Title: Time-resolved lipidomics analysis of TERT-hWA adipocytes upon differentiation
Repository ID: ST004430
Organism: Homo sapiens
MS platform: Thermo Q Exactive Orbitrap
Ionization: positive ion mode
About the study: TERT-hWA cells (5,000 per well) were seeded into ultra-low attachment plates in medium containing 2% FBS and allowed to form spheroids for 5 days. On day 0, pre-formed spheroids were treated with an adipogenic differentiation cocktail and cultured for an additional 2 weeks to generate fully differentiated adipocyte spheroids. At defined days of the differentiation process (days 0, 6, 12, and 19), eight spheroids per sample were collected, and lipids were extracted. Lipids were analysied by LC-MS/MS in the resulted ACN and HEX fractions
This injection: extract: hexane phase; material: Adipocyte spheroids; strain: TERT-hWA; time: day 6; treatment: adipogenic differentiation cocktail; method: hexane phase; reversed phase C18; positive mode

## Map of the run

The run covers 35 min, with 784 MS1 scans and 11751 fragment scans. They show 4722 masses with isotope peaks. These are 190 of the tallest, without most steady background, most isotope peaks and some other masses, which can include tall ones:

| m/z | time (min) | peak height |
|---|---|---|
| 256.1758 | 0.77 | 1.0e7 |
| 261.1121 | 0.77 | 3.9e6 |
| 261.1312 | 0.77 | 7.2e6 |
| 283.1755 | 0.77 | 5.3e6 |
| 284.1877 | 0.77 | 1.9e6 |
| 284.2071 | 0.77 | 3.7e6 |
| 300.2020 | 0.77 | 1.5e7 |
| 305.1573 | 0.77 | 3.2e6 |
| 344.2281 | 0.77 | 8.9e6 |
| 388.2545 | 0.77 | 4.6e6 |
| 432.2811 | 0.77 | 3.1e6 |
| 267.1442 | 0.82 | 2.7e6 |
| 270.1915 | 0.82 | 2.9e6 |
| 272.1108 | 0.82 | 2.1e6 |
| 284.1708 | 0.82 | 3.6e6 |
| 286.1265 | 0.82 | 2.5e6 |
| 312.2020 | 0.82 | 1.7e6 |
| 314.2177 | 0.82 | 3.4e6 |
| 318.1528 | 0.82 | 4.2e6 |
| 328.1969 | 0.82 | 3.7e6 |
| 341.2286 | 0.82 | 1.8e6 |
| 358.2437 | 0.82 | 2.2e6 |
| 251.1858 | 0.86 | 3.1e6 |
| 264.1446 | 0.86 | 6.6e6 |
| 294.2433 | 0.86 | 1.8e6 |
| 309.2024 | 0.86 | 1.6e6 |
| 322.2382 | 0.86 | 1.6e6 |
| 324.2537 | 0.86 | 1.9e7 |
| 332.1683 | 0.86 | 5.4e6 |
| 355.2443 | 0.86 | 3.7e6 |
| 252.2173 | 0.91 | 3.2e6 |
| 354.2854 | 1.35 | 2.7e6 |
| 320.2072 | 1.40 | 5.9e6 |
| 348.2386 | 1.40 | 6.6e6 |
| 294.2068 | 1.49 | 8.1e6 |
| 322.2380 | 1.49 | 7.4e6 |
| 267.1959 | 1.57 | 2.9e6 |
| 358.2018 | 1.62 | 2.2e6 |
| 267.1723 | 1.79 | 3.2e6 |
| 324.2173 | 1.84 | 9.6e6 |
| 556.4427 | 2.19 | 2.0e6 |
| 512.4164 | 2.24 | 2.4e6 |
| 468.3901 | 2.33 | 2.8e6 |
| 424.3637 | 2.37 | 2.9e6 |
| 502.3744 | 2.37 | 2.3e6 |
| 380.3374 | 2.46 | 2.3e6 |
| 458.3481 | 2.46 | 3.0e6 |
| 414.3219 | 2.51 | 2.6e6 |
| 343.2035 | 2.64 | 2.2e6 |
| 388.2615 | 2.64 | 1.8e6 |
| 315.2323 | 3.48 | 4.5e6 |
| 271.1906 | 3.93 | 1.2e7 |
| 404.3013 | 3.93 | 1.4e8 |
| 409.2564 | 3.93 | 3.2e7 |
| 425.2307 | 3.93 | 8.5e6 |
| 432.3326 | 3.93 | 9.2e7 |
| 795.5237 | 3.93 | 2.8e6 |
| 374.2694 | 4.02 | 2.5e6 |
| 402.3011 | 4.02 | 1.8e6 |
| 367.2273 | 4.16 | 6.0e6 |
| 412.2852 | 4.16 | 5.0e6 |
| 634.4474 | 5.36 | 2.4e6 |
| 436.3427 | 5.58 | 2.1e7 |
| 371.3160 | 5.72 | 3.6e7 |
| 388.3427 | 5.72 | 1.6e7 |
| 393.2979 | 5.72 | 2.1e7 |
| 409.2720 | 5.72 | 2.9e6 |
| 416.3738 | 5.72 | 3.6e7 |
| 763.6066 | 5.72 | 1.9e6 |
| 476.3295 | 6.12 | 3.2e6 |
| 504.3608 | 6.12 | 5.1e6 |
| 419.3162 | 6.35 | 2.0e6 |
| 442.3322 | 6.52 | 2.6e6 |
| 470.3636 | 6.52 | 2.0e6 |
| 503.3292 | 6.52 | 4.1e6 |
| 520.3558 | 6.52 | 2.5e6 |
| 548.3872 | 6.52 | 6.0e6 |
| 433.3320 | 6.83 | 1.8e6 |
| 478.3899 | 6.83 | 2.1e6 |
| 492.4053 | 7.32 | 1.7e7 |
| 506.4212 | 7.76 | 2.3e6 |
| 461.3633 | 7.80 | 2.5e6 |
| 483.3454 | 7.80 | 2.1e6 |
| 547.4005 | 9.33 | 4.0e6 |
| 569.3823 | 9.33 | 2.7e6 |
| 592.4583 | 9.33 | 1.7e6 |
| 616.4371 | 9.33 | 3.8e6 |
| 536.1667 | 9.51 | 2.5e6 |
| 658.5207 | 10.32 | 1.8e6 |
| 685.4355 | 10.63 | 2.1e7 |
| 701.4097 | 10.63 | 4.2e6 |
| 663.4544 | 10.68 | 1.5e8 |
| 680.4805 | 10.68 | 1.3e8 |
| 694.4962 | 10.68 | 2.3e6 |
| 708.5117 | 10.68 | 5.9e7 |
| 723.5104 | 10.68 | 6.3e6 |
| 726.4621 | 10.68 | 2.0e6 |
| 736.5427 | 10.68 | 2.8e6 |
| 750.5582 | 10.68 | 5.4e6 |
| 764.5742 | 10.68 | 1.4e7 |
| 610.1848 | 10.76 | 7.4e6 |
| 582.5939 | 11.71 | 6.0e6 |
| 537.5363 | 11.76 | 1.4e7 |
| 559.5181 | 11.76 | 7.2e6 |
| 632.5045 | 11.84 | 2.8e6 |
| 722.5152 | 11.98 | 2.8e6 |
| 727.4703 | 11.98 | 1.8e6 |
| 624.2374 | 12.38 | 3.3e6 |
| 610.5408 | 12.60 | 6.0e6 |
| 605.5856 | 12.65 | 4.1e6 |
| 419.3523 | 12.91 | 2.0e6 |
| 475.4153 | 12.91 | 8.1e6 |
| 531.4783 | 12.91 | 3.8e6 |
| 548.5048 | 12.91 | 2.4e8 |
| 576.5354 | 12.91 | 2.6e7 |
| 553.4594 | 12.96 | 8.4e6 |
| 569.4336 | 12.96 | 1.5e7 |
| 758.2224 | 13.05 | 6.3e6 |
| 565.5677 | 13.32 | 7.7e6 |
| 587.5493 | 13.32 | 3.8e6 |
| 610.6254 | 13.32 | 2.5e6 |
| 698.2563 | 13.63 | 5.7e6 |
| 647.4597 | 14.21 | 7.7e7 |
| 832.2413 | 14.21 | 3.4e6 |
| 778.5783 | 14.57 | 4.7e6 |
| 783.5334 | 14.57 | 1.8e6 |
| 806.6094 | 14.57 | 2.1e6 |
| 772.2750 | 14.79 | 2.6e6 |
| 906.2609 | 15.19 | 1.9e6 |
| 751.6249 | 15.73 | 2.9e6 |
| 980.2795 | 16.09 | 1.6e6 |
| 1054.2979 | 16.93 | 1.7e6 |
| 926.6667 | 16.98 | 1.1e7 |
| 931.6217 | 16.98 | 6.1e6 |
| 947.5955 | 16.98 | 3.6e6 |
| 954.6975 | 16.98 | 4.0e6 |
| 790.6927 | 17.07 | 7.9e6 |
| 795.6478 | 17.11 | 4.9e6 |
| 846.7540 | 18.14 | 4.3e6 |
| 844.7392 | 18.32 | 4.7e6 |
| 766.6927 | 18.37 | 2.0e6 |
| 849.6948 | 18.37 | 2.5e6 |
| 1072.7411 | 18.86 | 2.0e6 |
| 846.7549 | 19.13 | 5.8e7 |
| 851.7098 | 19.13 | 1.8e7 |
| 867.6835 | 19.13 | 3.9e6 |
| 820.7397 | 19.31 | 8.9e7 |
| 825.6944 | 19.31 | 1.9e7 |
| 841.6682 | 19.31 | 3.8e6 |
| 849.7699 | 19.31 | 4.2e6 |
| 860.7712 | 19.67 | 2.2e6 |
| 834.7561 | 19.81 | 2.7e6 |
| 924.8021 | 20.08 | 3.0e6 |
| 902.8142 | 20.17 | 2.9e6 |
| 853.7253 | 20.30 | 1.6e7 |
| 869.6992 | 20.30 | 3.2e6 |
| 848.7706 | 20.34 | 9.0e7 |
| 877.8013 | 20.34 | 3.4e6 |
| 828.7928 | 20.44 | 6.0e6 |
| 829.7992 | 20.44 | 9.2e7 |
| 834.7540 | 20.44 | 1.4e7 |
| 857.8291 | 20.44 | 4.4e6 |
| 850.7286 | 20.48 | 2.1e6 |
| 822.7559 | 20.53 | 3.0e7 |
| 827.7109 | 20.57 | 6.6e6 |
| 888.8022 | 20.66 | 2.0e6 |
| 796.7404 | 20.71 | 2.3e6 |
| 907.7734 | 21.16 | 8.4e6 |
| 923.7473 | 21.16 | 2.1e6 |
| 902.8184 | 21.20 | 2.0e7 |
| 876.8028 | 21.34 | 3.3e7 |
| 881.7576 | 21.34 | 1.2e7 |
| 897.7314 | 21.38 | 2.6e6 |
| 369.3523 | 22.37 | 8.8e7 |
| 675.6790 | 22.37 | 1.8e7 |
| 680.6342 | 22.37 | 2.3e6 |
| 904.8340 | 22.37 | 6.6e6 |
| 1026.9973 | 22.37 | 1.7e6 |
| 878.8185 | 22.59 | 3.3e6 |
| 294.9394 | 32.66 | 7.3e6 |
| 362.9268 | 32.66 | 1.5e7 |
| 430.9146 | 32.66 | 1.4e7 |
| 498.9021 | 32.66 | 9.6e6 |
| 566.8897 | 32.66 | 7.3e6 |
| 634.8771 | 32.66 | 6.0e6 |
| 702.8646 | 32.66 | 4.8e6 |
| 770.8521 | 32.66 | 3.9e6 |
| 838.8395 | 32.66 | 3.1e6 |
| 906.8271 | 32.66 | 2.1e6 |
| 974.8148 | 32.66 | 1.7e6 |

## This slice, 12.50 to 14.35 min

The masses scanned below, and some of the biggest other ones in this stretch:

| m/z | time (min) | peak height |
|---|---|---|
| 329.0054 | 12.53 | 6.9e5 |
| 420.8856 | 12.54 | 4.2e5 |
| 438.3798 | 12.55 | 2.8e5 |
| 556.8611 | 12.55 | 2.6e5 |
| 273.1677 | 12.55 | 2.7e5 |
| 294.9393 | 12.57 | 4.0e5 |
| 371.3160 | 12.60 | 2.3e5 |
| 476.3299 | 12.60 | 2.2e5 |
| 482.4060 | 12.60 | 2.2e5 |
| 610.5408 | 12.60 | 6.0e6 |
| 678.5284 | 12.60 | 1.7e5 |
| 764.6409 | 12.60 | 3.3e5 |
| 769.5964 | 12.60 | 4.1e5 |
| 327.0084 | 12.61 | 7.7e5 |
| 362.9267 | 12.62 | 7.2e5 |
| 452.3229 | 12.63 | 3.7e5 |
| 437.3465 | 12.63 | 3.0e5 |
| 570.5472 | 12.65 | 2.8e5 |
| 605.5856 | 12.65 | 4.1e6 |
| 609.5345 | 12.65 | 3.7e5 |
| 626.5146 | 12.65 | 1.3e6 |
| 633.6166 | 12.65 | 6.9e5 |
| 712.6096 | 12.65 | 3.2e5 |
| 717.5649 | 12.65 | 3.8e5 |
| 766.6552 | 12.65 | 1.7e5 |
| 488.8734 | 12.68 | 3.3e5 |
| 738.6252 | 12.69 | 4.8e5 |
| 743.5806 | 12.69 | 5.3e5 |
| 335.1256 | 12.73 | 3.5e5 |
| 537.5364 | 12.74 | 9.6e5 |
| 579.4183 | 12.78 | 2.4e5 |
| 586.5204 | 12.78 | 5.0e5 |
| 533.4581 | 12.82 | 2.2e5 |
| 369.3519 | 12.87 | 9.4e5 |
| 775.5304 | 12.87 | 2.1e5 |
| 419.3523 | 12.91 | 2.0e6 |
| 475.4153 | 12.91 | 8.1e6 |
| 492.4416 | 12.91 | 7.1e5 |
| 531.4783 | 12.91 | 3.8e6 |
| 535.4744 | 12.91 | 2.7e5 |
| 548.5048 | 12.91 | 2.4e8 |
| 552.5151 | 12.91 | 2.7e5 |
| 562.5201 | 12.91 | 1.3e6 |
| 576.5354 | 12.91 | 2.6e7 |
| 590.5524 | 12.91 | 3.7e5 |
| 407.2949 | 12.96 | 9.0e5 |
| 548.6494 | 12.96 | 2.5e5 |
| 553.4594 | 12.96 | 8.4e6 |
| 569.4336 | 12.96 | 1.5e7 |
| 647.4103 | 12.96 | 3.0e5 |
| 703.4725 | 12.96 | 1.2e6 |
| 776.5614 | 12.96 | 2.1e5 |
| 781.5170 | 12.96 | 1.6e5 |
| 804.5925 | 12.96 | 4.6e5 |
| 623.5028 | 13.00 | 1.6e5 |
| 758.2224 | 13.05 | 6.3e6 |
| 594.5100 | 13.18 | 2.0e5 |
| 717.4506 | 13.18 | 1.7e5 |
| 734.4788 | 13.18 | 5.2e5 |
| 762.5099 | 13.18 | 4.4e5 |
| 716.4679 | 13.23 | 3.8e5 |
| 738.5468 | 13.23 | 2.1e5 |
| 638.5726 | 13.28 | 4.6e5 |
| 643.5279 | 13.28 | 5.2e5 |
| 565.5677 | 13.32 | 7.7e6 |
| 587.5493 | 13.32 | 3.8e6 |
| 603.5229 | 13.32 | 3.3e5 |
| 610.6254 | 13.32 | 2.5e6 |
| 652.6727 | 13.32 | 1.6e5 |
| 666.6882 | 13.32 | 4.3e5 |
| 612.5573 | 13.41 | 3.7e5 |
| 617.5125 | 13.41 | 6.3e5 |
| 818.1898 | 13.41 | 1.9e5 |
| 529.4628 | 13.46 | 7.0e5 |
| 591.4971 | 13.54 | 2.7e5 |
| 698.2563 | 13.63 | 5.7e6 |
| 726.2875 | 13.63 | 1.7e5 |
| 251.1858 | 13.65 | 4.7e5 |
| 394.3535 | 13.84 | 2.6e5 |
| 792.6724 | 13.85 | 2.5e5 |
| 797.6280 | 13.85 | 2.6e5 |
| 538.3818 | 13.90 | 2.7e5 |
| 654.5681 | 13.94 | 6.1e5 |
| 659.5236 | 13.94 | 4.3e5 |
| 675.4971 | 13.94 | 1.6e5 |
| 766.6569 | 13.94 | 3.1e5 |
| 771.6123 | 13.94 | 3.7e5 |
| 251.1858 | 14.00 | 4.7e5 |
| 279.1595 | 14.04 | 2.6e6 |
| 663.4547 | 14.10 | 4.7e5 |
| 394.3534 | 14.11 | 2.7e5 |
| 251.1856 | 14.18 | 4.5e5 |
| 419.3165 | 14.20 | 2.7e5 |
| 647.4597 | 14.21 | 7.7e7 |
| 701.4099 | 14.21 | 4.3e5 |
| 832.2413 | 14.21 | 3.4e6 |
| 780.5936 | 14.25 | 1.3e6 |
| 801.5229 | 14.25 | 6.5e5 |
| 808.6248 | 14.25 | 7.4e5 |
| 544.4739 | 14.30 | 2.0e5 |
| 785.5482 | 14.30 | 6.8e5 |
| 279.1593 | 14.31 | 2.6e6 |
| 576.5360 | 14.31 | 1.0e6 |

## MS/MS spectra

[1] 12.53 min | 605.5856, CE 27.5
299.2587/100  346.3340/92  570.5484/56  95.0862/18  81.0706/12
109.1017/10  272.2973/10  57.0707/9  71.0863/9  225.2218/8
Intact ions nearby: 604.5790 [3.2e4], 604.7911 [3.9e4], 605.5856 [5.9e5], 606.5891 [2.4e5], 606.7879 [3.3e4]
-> Fragments with one fitting formula: 109.1017 C8H13+, 95.0862 C7H11+, 81.0706 C6H9+, 71.0863 C5H11+. No formula scored well. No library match.

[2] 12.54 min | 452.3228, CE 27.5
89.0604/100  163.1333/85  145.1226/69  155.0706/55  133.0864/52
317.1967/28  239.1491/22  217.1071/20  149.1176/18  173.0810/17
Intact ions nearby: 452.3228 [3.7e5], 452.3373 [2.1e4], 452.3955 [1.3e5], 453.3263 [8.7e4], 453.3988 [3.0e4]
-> Likely Bis[2-(2-butoxyethoxy)ethyl] hexandioate, CCCCOCCOCCOC(=O)CCCCC(=O)OCCOCCOCCCC (C22H42O8, [M+NH4]+).
Possible structures for C22H42O8 [M+NH4]+ (probability): Bis[2-(2-butoxyethoxy)ethyl] hexandioate, CCCCOCCOCCOC(=O)CCCCC(=O)OCCOCCOCCCC, p=0.72 | something else, p=0.28
Annotated peaks: 239.1491 = C10H23O6+ | 217.1071 = C10H17O5+ | 173.0810 = C8H13O4+ | 163.1333 = C8H19O3+ | 155.0706 = C8H11O3+ | 149.1176 = C7H17O3+ | 145.1226 = C8H17O2+ | 133.0864 = C6H13O3+ | 89.0604 = C4H9O2+

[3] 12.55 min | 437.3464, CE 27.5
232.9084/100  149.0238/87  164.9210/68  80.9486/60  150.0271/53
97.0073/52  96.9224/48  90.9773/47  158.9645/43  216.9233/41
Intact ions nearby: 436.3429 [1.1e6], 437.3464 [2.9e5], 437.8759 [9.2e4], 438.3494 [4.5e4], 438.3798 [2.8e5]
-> Ion formula C26H46NO4+; adduct and structure open. What was isolated is the M+1 isotope of that ion.

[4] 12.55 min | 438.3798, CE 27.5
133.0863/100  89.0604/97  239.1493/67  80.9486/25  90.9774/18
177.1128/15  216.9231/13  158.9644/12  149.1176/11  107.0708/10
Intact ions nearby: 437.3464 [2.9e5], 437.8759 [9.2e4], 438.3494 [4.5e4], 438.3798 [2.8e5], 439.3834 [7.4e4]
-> Ion C23H52NO6+, likely [M+NH4]+ of C23H48O6; structure open.
Annotated peaks: 239.1493 = C10H23O6+ | 149.1176 = C7H17O3+ | 107.0708 = C4H11O3+

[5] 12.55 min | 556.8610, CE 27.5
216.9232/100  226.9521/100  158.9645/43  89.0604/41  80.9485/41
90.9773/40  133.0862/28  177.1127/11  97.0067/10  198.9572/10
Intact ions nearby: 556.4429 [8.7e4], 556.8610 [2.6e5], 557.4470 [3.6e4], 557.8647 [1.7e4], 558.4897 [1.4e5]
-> Likely inorganic or metal-containing ion.

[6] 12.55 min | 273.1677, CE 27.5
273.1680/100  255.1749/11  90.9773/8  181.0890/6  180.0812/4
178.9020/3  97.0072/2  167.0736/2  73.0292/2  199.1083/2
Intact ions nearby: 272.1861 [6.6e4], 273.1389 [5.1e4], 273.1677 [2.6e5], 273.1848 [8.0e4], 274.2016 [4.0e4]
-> Ion formula C12H26NaO5+; adduct and structure open. Another ion of the same compound would help confirm this.

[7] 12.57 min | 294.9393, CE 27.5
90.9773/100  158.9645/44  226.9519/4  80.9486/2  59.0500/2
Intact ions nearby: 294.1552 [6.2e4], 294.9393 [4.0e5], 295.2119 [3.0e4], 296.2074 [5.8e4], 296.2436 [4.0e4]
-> Likely salt cluster ion.

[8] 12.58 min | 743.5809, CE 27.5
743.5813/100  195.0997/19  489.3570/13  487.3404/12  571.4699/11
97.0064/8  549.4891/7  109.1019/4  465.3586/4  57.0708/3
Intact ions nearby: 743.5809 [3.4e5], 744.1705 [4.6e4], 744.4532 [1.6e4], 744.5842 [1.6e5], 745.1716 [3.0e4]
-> Best ion formula, uncertain: C44H80NaO7+.
Annotated peaks: 743.5813 = C44H80NaO7+ precursor | 489.3570 = C28H50NaO5+ | 487.3404 = C28H48NaO5+ | 465.3586 = C28H49O5+ | 195.0997 = C9H16NaO3+ | 109.1019 = C8H13+ | 57.0708 = C4H9+

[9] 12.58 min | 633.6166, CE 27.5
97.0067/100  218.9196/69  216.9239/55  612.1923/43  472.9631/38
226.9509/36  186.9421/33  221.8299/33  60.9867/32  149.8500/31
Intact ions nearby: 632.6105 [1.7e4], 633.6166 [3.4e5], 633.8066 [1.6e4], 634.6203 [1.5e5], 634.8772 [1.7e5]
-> Likely inorganic or metal-containing ion.

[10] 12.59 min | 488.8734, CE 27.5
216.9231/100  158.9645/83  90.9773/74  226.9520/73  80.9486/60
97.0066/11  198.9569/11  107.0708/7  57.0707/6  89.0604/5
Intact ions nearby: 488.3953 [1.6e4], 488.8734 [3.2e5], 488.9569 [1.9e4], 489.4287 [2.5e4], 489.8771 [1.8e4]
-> Likely inorganic or metal-containing ion.

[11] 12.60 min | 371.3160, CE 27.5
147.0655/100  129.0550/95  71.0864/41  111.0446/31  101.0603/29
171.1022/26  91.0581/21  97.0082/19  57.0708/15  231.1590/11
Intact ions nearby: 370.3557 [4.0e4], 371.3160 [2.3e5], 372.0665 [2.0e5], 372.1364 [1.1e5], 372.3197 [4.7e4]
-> [M+H]+ of C22H42O4; best candidate, uncertain: Di(2-ethylhexyl) adipate, CCCCC(CC)COC(=O)CCCCC(=O)OCC(CC)CCCC.
Possible structures for C22H42O4 [M+H]+ (probability): Di(2-ethylhexyl) adipate, CCCCC(CC)COC(=O)CCCCC(=O)OCC(CC)CCCC, p=0.67 | Dioctyl adipate, CCCCCCCCOC(=O)CCCCC(=O)OCCCCCCCC, p=0.08 | something else, p=0.25
Annotated peaks: 171.1022 = C9H15O3+ | 147.0655 = C6H11O4+ | 129.0550 = C6H9O3+ | 111.0446 = C6H7O2+ | 101.0603 = C5H9O2+ | 71.0864 = C5H11+ | 57.0708 = C4H9+

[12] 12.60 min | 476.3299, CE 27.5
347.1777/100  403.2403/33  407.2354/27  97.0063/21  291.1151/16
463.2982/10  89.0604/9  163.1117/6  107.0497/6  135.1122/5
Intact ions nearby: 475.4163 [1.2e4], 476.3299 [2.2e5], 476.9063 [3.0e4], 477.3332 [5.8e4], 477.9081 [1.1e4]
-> [M+NH4]+ of C28H43O3P; best candidate, uncertain: bis(2,4-ditert-butylphenyl) hydrogen phosphite, CC(C)(C)c1ccc(OP(O)Oc2ccc(C(C)(C)C)cc2C(C)(C)C)c(C(C)(C)C)c1. Likely class: Benzene and substituted derivatives.
Possible structures for C28H43O3P [M+NH4]+ (probability): bis(2,4-ditert-butylphenyl) hydrogen phosphite, CC(C)(C)c1ccc(OP(O)Oc2ccc(C(C)(C)C)cc2C(C)(C)C)c(C(C)(C)C)c1, p=0.55 | something else, p=0.45
Annotated peaks: 403.2403 = C24H36O3P+ (loss of C4H11N) | 347.1777 = C20H28O3P+ | 291.1151 = C16H20O3P+ | 97.0063 = CH6O3P+

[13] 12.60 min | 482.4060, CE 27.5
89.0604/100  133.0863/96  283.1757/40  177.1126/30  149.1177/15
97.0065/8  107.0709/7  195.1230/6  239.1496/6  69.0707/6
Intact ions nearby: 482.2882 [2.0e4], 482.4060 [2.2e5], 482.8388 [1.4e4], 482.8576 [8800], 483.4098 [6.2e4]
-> Ion C25H56NO7+, likely [M+NH4]+ of C25H52O7; structure open. Likely class: Organooxygen compounds.
Possible structures for C25H52O7 [M+NH4]+ (probability): CCCCCCCCCCCCCOCCOCCOCCOCCOCCOCCO, p=0.27 | CCCCCCCCCCCC(C)OCCOCCOCCOCCOCCOCCO (in silico), p=0.08 | something else, p=0.65
Annotated peaks: 283.1757 = C12H27O7+ | 239.1496 = C10H23O6+ | 195.1230 = C8H19O5+ | 149.1177 = C7H17O3+ | 107.0709 = C4H11O3+ | 69.0707 = C5H9+

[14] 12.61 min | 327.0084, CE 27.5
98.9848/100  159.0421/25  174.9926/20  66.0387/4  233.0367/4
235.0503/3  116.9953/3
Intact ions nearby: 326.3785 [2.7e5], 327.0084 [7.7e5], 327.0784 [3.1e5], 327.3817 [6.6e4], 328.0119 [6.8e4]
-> Best ion formula, uncertain: C9H19Cl3O4P+.

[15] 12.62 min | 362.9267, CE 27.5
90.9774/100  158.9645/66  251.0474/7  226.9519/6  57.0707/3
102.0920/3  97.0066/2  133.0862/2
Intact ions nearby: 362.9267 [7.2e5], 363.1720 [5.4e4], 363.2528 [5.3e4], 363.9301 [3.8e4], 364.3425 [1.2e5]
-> Likely salt cluster ion.

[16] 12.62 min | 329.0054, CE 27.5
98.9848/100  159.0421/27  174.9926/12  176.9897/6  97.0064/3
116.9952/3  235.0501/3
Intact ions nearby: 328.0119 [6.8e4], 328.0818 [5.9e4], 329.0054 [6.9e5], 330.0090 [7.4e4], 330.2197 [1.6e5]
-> Best ion formula, uncertain: C9H19Cl3O4P+. What was isolated is the M+2 isotope of that ion.

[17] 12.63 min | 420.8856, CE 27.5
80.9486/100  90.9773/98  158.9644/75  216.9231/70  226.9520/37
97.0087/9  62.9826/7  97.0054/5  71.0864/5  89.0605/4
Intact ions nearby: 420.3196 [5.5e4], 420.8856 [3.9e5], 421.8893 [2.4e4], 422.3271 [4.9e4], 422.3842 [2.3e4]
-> Likely inorganic or metal-containing ion.

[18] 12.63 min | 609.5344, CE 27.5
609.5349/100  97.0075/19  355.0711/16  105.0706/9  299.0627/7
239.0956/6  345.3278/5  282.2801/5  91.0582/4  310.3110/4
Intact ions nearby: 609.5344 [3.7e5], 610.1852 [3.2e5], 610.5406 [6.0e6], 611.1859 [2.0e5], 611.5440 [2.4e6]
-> Fragments with one fitting formula: 105.0706 C8H9+. No formula scored well. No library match.

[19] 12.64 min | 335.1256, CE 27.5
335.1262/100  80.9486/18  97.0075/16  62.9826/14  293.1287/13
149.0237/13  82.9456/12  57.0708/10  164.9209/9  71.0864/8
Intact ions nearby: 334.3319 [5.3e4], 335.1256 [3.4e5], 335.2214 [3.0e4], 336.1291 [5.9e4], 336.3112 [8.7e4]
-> Ion formula C19H20NaO4+; adduct and structure open. Another ion of the same compound would help confirm this.

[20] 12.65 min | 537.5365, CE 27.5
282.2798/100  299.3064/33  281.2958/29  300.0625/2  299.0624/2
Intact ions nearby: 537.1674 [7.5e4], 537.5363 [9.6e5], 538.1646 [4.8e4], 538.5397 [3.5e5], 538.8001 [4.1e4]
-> Likely N-[2-(hexadecanoylamino)ethyl]hexadecanamide, CCCCCCCCCCCCCCCC(=O)NCCNC(=O)CCCCCCCCCCCCCCC or a close isomer (C34H68N2O2, [M+H]+).
Annotated peaks: 299.3064 = C18H39N2O+ | 282.2798 = C18H36NO+ | 281.2958 = C18H37N2+

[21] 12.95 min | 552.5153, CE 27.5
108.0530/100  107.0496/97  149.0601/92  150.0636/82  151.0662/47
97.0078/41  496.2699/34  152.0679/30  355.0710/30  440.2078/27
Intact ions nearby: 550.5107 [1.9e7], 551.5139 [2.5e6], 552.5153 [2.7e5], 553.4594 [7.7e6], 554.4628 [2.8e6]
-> Fragments with one fitting formula: 107.0496 C7H7O+. No formula scored well. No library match.

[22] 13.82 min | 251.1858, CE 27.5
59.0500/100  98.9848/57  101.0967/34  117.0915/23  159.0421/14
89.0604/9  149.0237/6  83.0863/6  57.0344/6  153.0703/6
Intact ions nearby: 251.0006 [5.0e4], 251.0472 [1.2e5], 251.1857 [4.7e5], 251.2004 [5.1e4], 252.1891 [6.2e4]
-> Ion C12H27O5+, likely [M+H]+ of C12H26O5; structure open.
Possible structures for C12H26O5 [M+H]+ (probability): Tetrapropylene glycol, CC(O)COC(C)COC(C)COC(C)CO, p=0.31 | 1-[2-[2-(2-hydroxypropoxy)propoxy]propoxy]propan-2-ol, CC(O)COCC(C)OCC(C)OCC(C)O, p=0.06 | 3-[3-[3-(3-hydroxypropoxy)propoxy]propoxy]propan-1-ol, OCCCOCCCOCCCOCCCO, p=0.05 | CC(O)COC(C)COCC(C)OCC(C)O, p=0.03 | something else, p=0.55
Annotated peaks: 117.0915 = C6H13O2+ | 101.0967 = C6H13O+ | 89.0604 = C4H9O2+ | 83.0863 = C6H11+ | 59.0500 = C3H7O+ | 57.0344 = C3H5O+

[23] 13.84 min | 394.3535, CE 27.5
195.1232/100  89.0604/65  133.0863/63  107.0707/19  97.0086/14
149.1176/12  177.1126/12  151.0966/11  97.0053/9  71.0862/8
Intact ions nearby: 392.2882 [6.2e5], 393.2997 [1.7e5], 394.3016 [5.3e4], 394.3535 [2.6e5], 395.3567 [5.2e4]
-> Ion C21H48NO5+, likely [M+NH4]+ of C21H44O5; structure open.
Possible structures for C21H44O5 [M+NH4]+ (probability): 2-[2-[2-(2-tridecoxyethoxy)ethoxy]ethoxy]ethanol, CCCCCCCCCCCCCOCCOCCOCCOCCO, p=0.13 | 2-[2-[2-(2-tridecan-7-yloxyethoxy)ethoxy]ethoxy]ethanol, CCCCCCC(CCCCCC)OCCOCCOCCOCCO, p=0.06 | CCCCCCCCCCCC(C)OCCOCCOCCOCCO (in silico), p=0.04 | something else, p=0.77
Annotated peaks: 195.1232 = C8H19O5+ | 151.0966 = C6H15O4+ | 149.1176 = C7H17O3+ | 107.0707 = C4H11O3+ | 71.0862 = C5H11+

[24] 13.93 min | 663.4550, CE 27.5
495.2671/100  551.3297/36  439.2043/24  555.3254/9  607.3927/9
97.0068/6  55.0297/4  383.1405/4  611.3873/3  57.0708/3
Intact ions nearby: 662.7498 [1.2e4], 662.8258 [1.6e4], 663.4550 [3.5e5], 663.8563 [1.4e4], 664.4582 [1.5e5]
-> Level 2: Tris(2,4-di-tert-butylphenyl)phosphate | C42H63O4P | [M+H]+ | CC(C)(C)c1ccc(OP(=O)(Oc2ccc(C(C)(C)C)cc2C(C)(C)C)Oc2ccc(C(C)(C)C)cc2C(C)(C)C)c(C(C)(C)C)c1 Isomers are not excluded.
Annotated peaks: 607.3927 = C38H56O4P+ (loss of C4H8) | 551.3297 = C34H48O4P+ | 495.2671 = C30H40O4P+ | 439.2043 = C26H32O4P+

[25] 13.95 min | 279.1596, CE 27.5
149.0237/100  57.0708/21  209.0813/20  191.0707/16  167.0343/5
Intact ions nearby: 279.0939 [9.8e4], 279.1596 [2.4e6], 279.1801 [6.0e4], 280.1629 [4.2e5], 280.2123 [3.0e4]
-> Ion C16H23O4+, likely [M+H]+ of C16H22O4; structure open. Likely class: Benzene and substituted derivatives.
Possible structures for C16H22O4 [M+H]+ (probability): 2-O-pentan-2-yl 1-O-propyl benzene-1,2-dicarboxylate, CCCOC(=O)c1ccccc1C(=O)OC(C)CCC, p=0.06 | Dibutyl phthalate, CCCCOC(=O)c1ccccc1C(=O)OCCCC, p=0.04 | Diisobutyl phthalate, CC(C)COC(=O)c1ccccc1C(=O)OCC(C)C, p=0.03 | something else, p=0.87
Annotated peaks: 209.0813 = C11H13O4+ (loss of C5H10) | 191.0707 = C11H11O3+ (loss of C5H12O) | 167.0343 = C8H7O4+ | 149.0237 = C8H5O3+ | 57.0708 = C4H9+

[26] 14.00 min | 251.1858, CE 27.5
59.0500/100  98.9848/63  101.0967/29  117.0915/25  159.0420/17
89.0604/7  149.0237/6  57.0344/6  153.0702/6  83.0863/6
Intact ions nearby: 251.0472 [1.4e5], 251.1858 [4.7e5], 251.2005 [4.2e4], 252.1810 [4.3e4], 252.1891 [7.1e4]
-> Ion C12H27O5+, likely [M+H]+ of C12H26O5; structure open.
Possible structures for C12H26O5 [M+H]+ (probability): Tetrapropylene glycol, CC(O)COC(C)COC(C)COC(C)CO, p=0.31 | 1-[2-[2-(2-hydroxypropoxy)propoxy]propoxy]propan-2-ol, CC(O)COCC(C)OCC(C)OCC(C)O, p=0.06 | 3-[3-[3-(3-hydroxypropoxy)propoxy]propoxy]propan-1-ol, OCCCOCCCOCCCOCCCO, p=0.05 | CC(O)COC(C)COCC(C)OCC(C)O, p=0.03 | something else, p=0.55
Annotated peaks: 117.0915 = C6H13O2+ | 101.0967 = C6H13O+ | 89.0604 = C4H9O2+ | 83.0863 = C6H11+ | 59.0500 = C3H7O+ | 57.0344 = C3H5O+

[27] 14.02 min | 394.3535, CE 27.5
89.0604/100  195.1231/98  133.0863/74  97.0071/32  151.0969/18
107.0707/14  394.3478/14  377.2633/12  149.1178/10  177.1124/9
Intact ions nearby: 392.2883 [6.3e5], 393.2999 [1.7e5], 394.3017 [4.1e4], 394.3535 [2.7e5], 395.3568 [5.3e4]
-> Ion C21H48NO5+, likely [M+NH4]+ of C21H44O5; structure open.
Possible structures for C21H44O5 [M+NH4]+ (probability): 2-[2-[2-(2-tridecoxyethoxy)ethoxy]ethoxy]ethanol, CCCCCCCCCCCCCOCCOCCOCCOCCO, p=0.13 | 2-[2-[2-(2-tridecan-7-yloxyethoxy)ethoxy]ethoxy]ethanol, CCCCCCC(CCCCCC)OCCOCCOCCOCCO, p=0.06 | CCCCCCCCCCCC(C)OCCOCCOCCOCCO (in silico), p=0.04 | something else, p=0.77
Annotated peaks: 195.1231 = C8H19O5+ | 151.0969 = C6H15O4+ | 149.1178 = C7H17O3+ | 107.0707 = C4H11O3+

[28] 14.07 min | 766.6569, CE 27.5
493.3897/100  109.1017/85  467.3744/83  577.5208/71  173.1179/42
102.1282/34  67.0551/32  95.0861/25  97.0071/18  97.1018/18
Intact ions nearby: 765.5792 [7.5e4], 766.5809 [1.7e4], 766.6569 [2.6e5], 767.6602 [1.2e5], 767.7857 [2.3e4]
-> Ion formula C46H88NO7+; adduct and structure open.
Annotated peaks: 577.5208 = C37H69O4+ | 493.3897 = C30H53O5+ | 467.3744 = C28H51O5+ | 173.1179 = C9H17O3+ | 109.1017 = C8H13+ | 97.1018 = C7H13+ | 95.0861 = C7H11+ | 67.0551 = C5H7+

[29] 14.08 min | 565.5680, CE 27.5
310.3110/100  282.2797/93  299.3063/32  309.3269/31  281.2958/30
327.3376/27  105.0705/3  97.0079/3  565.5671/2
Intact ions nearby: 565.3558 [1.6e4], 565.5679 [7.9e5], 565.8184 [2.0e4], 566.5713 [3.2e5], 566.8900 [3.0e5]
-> Ion formula C36H73N2O2+; adduct and structure open.
Annotated peaks: 565.5671 = C36H73N2O2+ precursor | 327.3376 = C20H43N2O+ | 310.3110 = C20H40NO+ | 309.3269 = C20H41N2+ | 299.3063 = C18H39N2O+ | 282.2797 = C18H36NO+ | 281.2958 = C18H37N2+

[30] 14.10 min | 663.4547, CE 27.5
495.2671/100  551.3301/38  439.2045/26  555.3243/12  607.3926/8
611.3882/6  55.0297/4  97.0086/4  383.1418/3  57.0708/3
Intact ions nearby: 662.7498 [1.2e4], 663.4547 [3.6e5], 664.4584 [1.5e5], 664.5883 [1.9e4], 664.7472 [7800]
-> [M+H]+ of Tris(2,4-di-tert-butylphenyl)phosphate (C42H63O4P); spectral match. CC(C)(C)c1ccc(OP(=O)(Oc2ccc(C(C)(C)C)cc2C(C)(C)C)Oc2ccc(C(C)(C)C)cc2C(C)(C)C)c(C(C)(C)C)c1.
Annotated peaks: 607.3926 = C38H56O4P+ (loss of C4H8) | 551.3301 = C34H48O4P+ | 495.2671 = C30H40O4P+ | 439.2045 = C26H32O4P+ | 383.1418 = C22H24O4P+

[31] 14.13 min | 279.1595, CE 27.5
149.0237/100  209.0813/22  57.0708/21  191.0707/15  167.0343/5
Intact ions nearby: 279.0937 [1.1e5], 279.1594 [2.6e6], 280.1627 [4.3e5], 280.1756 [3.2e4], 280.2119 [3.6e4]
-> Ion C16H23O4+, likely [M+H]+ of C16H22O4; structure open.
Possible structures for C16H22O4 [M+H]+ (probability): 2-O-pentan-2-yl 1-O-propyl benzene-1,2-dicarboxylate, CCCOC(=O)c1ccccc1C(=O)OC(C)CCC, p=0.06 | Dibutyl phthalate, CCCCOC(=O)c1ccccc1C(=O)OCCCC, p=0.04 | Diisobutyl phthalate, CC(C)COC(=O)c1ccccc1C(=O)OCC(C)C, p=0.03 | something else, p=0.87
Annotated peaks: 209.0813 = C11H13O4+ (loss of C5H10) | 191.0707 = C11H11O3+ (loss of C5H12O) | 167.0343 = C8H7O4+ | 149.0237 = C8H5O3+ | 57.0708 = C4H9+

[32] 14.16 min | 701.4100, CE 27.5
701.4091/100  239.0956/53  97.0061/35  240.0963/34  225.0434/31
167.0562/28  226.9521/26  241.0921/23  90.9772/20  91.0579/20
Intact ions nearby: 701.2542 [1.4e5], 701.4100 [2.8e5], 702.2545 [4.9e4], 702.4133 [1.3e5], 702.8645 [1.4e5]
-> Best ion formula, uncertain: C42H63KO4P+. Another ion of the same compound would help confirm this.

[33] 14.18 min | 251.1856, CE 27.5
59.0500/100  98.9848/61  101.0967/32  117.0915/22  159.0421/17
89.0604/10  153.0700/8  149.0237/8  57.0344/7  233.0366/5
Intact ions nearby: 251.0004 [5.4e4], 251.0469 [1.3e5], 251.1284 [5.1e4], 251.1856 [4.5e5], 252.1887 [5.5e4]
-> Ion C12H27O5+, likely [M+H]+ of C12H26O5; structure open.
Possible structures for C12H26O5 [M+H]+ (probability): Tetrapropylene glycol, CC(O)COC(C)COC(C)COC(C)CO, p=0.31 | 1-[2-[2-(2-hydroxypropoxy)propoxy]propoxy]propan-2-ol, CC(O)COCC(C)OCC(C)OCC(C)O, p=0.06 | 3-[3-[3-(3-hydroxypropoxy)propoxy]propoxy]propan-1-ol, OCCCOCCCOCCCOCCCO, p=0.05 | CC(O)COC(C)COCC(C)OCC(C)O, p=0.03 | something else, p=0.55
Annotated peaks: 117.0915 = C6H13O2+ | 101.0967 = C6H13O+ | 89.0604 = C4H9O2+ | 59.0500 = C3H7O+ | 57.0344 = C3H5O+

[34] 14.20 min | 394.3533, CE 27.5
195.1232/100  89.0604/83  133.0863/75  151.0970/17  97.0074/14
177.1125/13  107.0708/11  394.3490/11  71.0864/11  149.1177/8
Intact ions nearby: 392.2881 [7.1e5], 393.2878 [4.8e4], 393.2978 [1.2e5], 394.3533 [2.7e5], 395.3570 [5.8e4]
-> Ion C21H48NO5+, likely [M+NH4]+ of C21H44O5; structure open.
Possible structures for C21H44O5 [M+NH4]+ (probability): 2-[2-[2-(2-tridecoxyethoxy)ethoxy]ethoxy]ethanol, CCCCCCCCCCCCCOCCOCCOCCOCCO, p=0.13 | 2-[2-[2-(2-tridecan-7-yloxyethoxy)ethoxy]ethoxy]ethanol, CCCCCCC(CCCCCC)OCCOCCOCCOCCO, p=0.06 | CCCCCCCCCCCC(C)OCCOCCOCCOCCO (in silico), p=0.04 | something else, p=0.77
Annotated peaks: 195.1232 = C8H19O5+ | 151.0970 = C6H15O4+ | 149.1177 = C7H17O3+ | 107.0708 = C4H11O3+ | 71.0864 = C5H11+

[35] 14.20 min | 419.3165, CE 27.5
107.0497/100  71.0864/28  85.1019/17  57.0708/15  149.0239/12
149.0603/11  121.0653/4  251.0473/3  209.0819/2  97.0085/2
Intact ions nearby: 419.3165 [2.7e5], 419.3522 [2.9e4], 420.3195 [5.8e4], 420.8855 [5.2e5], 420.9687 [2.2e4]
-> Ion C26H43O4+, likely [M+H]+ of C26H42O4; structure open.
Annotated peaks: 149.0603 = C9H9O2+ | 149.0239 = C8H5O3+ | 121.0653 = C8H9O+ | 107.0497 = C7H7O+ | 85.1019 = C6H13+ | 71.0864 = C5H11+ | 57.0708 = C4H9+

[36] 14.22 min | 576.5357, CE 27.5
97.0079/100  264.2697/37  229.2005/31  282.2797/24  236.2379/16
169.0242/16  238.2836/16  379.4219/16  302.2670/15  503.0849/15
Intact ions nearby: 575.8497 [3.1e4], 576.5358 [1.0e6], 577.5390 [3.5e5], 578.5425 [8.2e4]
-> [M+H]+ of Cer 37:3;O2, C37H69NO3 (rule-based lipid annotation).
Annotated peaks: 282.2797 = C18H36NO+ | 264.2697 = C18H34N+ | 236.2379 = C16H30N+

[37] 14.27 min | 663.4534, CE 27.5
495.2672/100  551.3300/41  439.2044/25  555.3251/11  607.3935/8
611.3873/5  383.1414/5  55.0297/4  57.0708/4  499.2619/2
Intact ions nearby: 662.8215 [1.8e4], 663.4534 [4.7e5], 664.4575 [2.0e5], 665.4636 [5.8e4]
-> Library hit: Tris(2,4-di-tert-butylphenyl)phosphate; C42H63O4P; [M+H]+; CC(C)(C)c1ccc(OP(=O)(Oc2ccc(C(C)(C)C)cc2C(C)(C)C)Oc2ccc(C(C)(C)C)cc2C(C)(C)C)c(C(C)(C)C)c1.
Annotated peaks: 607.3935 = C38H56O4P+ (loss of C4H8) | 551.3300 = C34H48O4P+ | 495.2672 = C30H40O4P+ | 439.2044 = C26H32O4P+ | 383.1414 = C22H24O4P+

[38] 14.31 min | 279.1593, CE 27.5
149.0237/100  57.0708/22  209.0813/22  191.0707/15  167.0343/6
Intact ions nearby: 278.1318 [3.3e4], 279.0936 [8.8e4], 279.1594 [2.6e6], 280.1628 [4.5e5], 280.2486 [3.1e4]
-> Ion C16H23O4+, likely [M+H]+ of C16H22O4; structure open.
Possible structures for C16H22O4 [M+H]+ (probability): 2-O-pentan-2-yl 1-O-propyl benzene-1,2-dicarboxylate, CCCOC(=O)c1ccccc1C(=O)OC(C)CCC, p=0.06 | Dibutyl phthalate, CCCCOC(=O)c1ccccc1C(=O)OCCCC, p=0.04 | Diisobutyl phthalate, CC(C)COC(=O)c1ccccc1C(=O)OCC(C)C, p=0.03 | something else, p=0.87
Annotated peaks: 209.0813 = C11H13O4+ (loss of C5H10) | 191.0707 = C11H11O3+ (loss of C5H12O) | 167.0343 = C8H7O4+ | 149.0237 = C8H5O3+ | 57.0708 = C4H9+

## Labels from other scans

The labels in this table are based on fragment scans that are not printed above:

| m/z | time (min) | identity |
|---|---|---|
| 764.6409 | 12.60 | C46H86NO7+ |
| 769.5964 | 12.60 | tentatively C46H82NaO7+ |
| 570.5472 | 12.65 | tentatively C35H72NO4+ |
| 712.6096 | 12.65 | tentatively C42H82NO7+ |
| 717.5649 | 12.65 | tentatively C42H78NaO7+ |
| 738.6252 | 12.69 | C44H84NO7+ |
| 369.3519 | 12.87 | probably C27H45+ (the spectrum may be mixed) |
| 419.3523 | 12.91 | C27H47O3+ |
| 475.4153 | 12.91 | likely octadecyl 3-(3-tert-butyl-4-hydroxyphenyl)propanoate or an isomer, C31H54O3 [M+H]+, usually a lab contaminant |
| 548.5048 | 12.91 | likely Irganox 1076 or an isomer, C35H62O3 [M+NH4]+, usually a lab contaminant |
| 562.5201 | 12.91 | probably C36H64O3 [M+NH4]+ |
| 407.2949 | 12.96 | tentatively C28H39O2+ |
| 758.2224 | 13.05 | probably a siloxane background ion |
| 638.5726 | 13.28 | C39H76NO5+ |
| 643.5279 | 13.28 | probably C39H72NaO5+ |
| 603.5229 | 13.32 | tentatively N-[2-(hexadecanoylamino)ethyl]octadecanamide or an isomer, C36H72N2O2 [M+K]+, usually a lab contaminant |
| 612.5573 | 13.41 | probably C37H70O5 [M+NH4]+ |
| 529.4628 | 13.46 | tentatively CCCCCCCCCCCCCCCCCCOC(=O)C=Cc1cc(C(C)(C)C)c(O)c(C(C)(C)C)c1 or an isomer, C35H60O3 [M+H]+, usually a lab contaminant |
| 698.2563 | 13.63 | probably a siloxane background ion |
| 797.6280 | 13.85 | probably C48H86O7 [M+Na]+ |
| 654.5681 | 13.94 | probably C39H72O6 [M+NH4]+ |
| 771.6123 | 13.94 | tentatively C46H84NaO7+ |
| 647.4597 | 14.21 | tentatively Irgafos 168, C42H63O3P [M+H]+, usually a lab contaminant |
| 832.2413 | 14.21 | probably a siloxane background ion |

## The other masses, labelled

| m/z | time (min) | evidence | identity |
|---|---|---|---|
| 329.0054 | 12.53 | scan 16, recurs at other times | perhaps an isotope peak of C9H19Cl3O4P+ (perhaps background, or a peak's tail) |
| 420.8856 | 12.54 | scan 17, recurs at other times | probably an inorganic or metal-containing ion (perhaps background, or a peak's tail) |
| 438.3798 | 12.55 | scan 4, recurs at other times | probably C23H48O6 [M+NH4]+ (perhaps background, or a peak's tail) |
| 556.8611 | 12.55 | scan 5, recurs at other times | probably an inorganic or metal-containing ion (perhaps background, or a peak's tail) |
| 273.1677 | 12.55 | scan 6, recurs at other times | probably C12H26NaO5+ (perhaps background, or a peak's tail) |
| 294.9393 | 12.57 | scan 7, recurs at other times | probably a salt cluster ion (perhaps background, or a peak's tail) |
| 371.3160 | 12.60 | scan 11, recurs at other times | tentatively Di(2-ethylhexyl) adipate, C22H42O4 [M+H]+, usually a lab contaminant (perhaps background, or a peak's tail) |
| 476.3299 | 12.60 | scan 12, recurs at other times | tentatively bis(2,4-ditert-butylphenyl) hydrogen phosphite, C28H43O3P [M+NH4]+, usually a lab contaminant (perhaps background, or a peak's tail) |
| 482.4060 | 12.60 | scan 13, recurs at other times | probably C25H52O7 [M+NH4]+ (perhaps background, or a peak's tail) |
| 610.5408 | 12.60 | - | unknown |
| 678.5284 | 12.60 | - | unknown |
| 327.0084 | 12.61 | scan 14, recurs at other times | tentatively C9H19Cl3O4P+ (perhaps background, or a peak's tail) |
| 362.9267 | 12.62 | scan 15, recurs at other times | probably a salt cluster ion (perhaps background, or a peak's tail) |
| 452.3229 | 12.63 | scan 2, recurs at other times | likely Bis[2-(2-butoxyethoxy)ethyl] hexandioate, C22H42O8 [M+NH4]+, usually a lab contaminant (perhaps background, or a peak's tail) |
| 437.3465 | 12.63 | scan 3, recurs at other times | perhaps an isotope peak of C26H46NO4+ (perhaps background, or a peak's tail) |
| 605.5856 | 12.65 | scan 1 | unknown |
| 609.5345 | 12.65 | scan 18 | unknown |
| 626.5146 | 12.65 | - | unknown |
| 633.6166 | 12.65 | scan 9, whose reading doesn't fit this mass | unknown |
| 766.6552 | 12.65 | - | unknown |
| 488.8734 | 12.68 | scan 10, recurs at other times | probably an inorganic or metal-containing ion (perhaps background, or a peak's tail) |
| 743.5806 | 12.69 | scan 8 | tentatively C44H80NaO7+ |
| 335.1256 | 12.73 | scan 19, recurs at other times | probably C19H20NaO4+ (perhaps background, or a peak's tail) |
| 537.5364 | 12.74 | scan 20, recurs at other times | likely N-[2-(hexadecanoylamino)ethyl]hexadecanamide or an isomer, C34H68N2O2 [M+H]+, usually a lab contaminant (perhaps background, or a peak's tail) |
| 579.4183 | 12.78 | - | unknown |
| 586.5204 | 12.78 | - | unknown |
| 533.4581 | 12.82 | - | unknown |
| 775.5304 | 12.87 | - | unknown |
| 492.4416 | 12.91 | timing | probably [M+NH4]+ of the molecule that gives 475.4153 (C31H54O3), usually a lab contaminant |
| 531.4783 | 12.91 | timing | probably [M+H]+ of the molecule that gives 548.5048 (likely Irganox 1076 or an isomer), usually a lab contaminant |
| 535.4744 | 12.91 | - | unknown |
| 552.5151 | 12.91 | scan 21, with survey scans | probably an isotope peak of 548.5048 |
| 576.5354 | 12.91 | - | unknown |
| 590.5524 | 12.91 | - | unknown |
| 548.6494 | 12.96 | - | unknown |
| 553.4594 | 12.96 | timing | probably [M+Na]+ of the molecule that gives 548.5048 (likely Irganox 1076 or an isomer), usually a lab contaminant |
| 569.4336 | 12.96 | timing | probably [M+K]+ of the molecule that gives 548.5048 (likely Irganox 1076 or an isomer), usually a lab contaminant |
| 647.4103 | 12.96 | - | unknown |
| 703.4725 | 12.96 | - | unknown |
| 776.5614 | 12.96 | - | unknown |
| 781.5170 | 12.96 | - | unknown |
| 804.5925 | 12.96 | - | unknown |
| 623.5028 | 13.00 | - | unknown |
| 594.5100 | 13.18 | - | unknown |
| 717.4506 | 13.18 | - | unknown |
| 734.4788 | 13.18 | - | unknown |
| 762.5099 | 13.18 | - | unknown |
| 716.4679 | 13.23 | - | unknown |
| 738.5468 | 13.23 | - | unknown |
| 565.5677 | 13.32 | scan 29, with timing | probably [M+H]+ of the molecule that gives 603.5229 (tentatively N-[2-(hexadecanoylamino)ethyl]octadecanamide or an isomer), usually a lab contaminant |
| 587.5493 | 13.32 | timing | probably [M+Na]+ of the molecule that gives 603.5229 (tentatively N-[2-(hexadecanoylamino)ethyl]octadecanamide or an isomer), usually a lab contaminant |
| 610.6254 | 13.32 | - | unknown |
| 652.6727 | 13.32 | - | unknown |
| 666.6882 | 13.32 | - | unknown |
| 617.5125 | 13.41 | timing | probably [M+Na]+ of the molecule that gives 612.5573 (C37H70O5) |
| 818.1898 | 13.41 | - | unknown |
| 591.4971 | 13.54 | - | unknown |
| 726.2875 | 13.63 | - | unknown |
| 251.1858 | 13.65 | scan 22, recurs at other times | probably C12H26O5 [M+H]+ (perhaps background, or a peak's tail) |
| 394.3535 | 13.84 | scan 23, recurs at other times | probably C21H44O5 [M+NH4]+ (perhaps background, or a peak's tail) |
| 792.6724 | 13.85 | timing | probably [M+NH4]+ of the molecule that gives 797.6280 (C48H86O7) |
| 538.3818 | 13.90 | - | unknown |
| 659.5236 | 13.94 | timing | probably [M+Na]+ of the molecule that gives 654.5681 (C39H72O6) |
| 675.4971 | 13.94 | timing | probably [M+K]+ of the molecule that gives 654.5681 (C39H72O6) |
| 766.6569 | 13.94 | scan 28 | C46H88NO7+ |
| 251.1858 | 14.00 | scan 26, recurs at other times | probably C12H26O5 [M+H]+ (perhaps background, or a peak's tail) |
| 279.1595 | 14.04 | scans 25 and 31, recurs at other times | probably C16H22O4 [M+H]+ (perhaps background, or a peak's tail) |
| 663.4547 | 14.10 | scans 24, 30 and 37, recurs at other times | putatively Tris(2,4-di-tert-butylphenyl)phosphate, C42H63O4P [M+H]+, usually a lab contaminant (perhaps background, or a peak's tail) |
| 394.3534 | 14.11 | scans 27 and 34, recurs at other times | probably C21H44O5 [M+NH4]+ (perhaps background, or a peak's tail) |
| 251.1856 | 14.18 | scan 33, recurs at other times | probably C12H26O5 [M+H]+ (perhaps background, or a peak's tail) |
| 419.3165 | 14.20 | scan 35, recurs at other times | probably C26H42O4 [M+H]+ (perhaps background, or a peak's tail) |
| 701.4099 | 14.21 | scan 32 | tentatively C42H63KO4P+ |
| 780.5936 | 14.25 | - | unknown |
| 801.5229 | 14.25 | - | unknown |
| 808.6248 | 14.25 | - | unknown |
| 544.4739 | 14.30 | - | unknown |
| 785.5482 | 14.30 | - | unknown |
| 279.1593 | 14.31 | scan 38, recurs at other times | probably C16H22O4 [M+H]+ (perhaps background, or a peak's tail) |
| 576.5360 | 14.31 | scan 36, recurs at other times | Cer 37:3;O2, C37H69NO3 [M+H]+ (perhaps background, or a peak's tail) |

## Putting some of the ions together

- At 12.91 min, 4 masses probably come from one molecule, likely Irganox 1076 or an isomer (C35H62O3), usually a lab contaminant: 548.5048 [M+NH4]+, 531.4783 [M+H]+, 553.4594 [M+Na]+ and 569.4336 [M+K]+.
- At 12.91 min, 2 masses probably come from one molecule, likely octadecyl 3-(3-tert-butyl-4-hydroxyphenyl)propanoate or an isomer (C31H54O3), usually a lab contaminant: 475.4153 [M+H]+ and 492.4416 [M+NH4]+.
- At 13.32 min, 3 masses probably come from one molecule, tentatively N-[2-(hexadecanoylamino)ethyl]octadecanamide or an isomer (C36H72N2O2), usually a lab contaminant: 603.5229 [M+K]+, 565.5677 [M+H]+ and 587.5493 [M+Na]+.
- At 13.41 min, 2 masses probably come from one molecule, C37H70O5: 612.5573 [M+NH4]+ and 617.5125 [M+Na]+.
- At 13.85 min, 2 masses probably come from one molecule, C48H86O7: 797.6280 [M+Na]+ and 792.6724 [M+NH4]+.
- At 13.94 min, 3 masses probably come from one molecule, C39H72O6: 654.5681 [M+NH4]+, 659.5236 [M+Na]+ and 675.4971 [M+K]+.